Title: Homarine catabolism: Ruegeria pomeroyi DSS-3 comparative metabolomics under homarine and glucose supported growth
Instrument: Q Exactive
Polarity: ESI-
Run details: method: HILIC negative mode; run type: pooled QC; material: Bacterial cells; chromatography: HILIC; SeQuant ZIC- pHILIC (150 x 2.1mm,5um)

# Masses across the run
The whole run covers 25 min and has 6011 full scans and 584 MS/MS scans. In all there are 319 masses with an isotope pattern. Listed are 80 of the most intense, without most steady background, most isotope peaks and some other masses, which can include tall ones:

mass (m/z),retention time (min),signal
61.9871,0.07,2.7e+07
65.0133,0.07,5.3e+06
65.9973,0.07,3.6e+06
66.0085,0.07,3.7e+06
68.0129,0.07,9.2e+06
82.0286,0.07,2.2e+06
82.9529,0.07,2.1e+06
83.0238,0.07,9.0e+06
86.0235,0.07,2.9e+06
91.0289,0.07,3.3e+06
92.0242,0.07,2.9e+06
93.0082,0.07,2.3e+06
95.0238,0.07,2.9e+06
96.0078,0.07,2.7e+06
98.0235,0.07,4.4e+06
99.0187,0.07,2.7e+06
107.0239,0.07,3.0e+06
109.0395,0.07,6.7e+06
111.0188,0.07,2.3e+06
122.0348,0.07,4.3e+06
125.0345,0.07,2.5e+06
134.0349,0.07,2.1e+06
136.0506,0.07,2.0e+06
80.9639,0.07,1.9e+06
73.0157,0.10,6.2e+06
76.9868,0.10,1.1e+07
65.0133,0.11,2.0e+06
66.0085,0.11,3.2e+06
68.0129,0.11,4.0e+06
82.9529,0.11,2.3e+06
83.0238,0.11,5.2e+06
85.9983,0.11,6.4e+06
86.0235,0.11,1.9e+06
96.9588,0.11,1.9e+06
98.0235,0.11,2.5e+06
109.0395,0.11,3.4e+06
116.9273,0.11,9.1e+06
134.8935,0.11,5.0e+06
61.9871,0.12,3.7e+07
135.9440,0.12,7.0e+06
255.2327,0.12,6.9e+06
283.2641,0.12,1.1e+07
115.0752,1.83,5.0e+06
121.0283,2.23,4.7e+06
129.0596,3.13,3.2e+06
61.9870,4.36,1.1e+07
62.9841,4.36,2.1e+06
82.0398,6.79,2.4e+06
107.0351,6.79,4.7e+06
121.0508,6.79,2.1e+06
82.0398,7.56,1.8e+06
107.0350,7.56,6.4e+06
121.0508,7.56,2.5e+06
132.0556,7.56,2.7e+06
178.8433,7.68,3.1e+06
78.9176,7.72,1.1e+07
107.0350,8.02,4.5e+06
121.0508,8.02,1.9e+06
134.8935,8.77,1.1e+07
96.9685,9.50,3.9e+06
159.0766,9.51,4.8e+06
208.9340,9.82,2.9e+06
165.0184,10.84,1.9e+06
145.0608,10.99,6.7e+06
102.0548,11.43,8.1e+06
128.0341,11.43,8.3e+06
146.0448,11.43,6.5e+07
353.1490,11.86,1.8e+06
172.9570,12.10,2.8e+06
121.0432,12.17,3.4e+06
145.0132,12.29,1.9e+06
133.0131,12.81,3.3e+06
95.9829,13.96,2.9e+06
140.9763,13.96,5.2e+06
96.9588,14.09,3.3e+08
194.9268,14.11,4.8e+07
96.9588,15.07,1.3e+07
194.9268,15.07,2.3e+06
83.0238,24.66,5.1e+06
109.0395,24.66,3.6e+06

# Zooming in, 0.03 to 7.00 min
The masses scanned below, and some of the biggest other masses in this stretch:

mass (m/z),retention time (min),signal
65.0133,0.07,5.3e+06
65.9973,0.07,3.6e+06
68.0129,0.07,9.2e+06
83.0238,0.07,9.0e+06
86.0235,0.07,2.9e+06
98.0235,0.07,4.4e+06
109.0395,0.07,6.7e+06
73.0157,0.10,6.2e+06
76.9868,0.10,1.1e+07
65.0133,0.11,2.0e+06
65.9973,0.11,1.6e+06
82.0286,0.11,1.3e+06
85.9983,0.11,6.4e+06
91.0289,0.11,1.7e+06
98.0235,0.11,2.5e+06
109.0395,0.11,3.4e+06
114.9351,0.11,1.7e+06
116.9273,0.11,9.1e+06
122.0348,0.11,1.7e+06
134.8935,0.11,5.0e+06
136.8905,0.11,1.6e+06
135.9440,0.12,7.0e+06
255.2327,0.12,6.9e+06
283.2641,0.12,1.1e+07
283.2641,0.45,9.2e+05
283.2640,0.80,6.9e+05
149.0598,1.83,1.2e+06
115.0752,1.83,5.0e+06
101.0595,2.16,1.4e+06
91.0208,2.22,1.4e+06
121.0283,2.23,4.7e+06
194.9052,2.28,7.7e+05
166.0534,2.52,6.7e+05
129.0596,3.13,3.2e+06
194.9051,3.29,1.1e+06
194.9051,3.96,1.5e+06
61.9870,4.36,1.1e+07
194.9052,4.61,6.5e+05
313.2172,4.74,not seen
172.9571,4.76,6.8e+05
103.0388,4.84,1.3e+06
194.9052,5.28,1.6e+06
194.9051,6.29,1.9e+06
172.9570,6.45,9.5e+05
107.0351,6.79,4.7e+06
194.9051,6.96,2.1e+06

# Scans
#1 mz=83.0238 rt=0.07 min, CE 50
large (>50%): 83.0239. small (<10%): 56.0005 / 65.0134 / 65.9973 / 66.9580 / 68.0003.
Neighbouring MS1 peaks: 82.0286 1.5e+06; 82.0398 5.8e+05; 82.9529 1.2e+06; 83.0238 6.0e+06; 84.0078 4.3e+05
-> Neutral losses: NH3 to 65.9973, H2O to 65.0134. Formula: undetermined. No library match.

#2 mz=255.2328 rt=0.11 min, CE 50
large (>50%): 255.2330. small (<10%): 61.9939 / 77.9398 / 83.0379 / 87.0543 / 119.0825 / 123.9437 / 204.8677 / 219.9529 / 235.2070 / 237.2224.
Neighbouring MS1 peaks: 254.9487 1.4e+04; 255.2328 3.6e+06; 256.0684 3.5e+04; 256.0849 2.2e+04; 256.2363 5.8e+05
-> Ion formula C16H31O2-; adduct and structure open.

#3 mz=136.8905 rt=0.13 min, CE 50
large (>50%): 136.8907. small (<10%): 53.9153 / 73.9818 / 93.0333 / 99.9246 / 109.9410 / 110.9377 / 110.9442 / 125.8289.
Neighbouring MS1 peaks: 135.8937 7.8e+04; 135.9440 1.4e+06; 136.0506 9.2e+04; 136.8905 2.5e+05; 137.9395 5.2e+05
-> Likely inorganic or metal-containing ion.

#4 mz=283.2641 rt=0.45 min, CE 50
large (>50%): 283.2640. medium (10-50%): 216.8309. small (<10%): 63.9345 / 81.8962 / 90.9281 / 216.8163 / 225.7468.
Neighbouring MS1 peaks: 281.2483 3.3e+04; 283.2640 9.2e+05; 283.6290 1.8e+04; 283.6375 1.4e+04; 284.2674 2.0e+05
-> Tentative composition C18H35O2-.

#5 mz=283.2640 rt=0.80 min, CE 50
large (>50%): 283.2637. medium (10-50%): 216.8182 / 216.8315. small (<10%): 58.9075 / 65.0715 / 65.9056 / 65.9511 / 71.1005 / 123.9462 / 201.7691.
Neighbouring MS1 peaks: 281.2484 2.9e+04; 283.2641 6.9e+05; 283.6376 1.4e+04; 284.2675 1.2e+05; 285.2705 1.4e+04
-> Tentative composition C18H35O2-.

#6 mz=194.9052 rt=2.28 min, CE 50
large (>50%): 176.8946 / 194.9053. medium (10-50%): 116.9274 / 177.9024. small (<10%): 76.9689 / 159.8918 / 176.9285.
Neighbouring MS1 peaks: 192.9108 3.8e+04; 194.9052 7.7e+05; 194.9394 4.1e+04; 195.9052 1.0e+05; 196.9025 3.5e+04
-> Likely inorganic or metal-containing ion.

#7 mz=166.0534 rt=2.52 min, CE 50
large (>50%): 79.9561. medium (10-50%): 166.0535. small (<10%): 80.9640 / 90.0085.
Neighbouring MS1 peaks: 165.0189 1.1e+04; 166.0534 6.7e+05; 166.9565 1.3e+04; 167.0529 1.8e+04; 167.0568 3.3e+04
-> Likely inorganic or metal-containing ion. A better scan would help confirm this.

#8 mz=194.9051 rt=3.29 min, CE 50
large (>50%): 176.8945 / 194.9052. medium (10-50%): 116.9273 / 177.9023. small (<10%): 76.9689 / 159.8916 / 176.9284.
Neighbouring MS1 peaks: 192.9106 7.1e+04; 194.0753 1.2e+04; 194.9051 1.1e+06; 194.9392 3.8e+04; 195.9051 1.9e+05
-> Likely inorganic or metal-containing ion.

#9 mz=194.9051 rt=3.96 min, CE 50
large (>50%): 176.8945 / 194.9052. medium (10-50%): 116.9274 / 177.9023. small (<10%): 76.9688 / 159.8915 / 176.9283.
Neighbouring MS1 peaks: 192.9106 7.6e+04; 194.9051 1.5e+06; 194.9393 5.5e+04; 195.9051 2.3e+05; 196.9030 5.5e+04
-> Likely inorganic or metal-containing ion.

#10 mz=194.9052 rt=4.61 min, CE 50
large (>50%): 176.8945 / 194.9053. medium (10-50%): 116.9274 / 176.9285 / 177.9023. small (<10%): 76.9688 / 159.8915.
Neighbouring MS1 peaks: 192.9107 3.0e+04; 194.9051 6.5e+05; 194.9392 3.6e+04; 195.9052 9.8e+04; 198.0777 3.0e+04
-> Likely inorganic or metal-containing ion.

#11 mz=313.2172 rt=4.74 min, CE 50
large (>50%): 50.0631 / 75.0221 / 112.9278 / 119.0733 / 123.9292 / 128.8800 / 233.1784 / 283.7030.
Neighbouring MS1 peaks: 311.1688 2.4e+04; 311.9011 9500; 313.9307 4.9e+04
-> Tentative composition C21H29O2-. Much of the strong signal is not assigned to this ion.

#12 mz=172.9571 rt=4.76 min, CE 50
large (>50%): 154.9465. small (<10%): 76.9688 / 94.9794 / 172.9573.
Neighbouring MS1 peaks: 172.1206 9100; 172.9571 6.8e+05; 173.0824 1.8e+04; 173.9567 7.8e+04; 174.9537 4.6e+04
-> Likely inorganic or metal-containing ion.

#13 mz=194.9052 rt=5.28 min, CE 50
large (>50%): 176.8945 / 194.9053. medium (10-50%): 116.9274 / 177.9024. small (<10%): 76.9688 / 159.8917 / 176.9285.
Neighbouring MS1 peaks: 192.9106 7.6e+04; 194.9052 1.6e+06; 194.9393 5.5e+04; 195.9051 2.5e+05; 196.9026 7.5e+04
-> Likely inorganic or metal-containing ion.

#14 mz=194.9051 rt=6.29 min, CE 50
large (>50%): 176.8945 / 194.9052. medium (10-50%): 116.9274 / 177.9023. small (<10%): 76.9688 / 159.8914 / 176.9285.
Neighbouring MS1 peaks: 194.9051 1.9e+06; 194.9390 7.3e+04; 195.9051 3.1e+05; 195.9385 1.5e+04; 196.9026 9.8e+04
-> Likely inorganic or metal-containing ion.

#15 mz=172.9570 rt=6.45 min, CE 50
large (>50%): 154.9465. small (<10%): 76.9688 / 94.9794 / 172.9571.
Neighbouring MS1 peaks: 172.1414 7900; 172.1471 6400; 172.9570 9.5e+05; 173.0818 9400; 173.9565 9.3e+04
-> Likely inorganic or metal-containing ion.

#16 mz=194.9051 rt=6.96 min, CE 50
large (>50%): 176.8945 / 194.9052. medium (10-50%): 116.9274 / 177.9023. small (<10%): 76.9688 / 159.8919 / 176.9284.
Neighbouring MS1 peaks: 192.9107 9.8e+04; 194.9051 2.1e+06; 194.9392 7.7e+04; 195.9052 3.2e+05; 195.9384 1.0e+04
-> Likely inorganic or metal-containing ion.

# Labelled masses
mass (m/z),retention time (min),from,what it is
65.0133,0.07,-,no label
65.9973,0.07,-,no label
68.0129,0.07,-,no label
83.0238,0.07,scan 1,no label
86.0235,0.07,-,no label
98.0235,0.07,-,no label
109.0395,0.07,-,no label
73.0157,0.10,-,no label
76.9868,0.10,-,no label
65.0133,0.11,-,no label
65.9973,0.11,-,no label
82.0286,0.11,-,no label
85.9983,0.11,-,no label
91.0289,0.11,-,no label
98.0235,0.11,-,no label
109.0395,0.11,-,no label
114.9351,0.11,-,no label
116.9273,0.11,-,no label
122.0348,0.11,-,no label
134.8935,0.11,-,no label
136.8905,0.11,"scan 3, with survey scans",probably an isotope peak of 134.8935
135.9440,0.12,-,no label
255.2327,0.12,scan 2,probably C16H31O2-
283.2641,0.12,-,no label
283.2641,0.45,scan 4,tentatively C18H35O2-
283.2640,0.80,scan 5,tentatively C18H35O2-
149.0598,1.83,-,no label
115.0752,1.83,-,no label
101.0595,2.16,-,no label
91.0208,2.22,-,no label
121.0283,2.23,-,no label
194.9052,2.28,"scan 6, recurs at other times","probably an inorganic or metal-containing ion (perhaps background, or a peak's tail)"
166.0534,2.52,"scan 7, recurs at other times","probably an inorganic or metal-containing ion (perhaps background, or a peak's tail)"
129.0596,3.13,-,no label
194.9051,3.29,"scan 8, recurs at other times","probably an inorganic or metal-containing ion (perhaps background, or a peak's tail)"
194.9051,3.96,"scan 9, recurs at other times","probably an inorganic or metal-containing ion (perhaps background, or a peak's tail)"
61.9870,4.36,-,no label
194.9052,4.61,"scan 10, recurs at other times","probably an inorganic or metal-containing ion (perhaps background, or a peak's tail)"
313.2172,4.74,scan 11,"tentatively C21H29O2- (the spectrum may be mixed) (not in the survey scan, so doubtful)"
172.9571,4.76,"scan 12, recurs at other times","probably an inorganic or metal-containing ion (perhaps background, or a peak's tail)"
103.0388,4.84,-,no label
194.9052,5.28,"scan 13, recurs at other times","probably an inorganic or metal-containing ion (perhaps background, or a peak's tail)"
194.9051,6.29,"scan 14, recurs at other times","probably an inorganic or metal-containing ion (perhaps background, or a peak's tail)"
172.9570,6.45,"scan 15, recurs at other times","probably an inorganic or metal-containing ion (perhaps background, or a peak's tail)"
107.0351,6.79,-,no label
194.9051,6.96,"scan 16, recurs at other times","probably an inorganic or metal-containing ion (perhaps background, or a peak's tail)"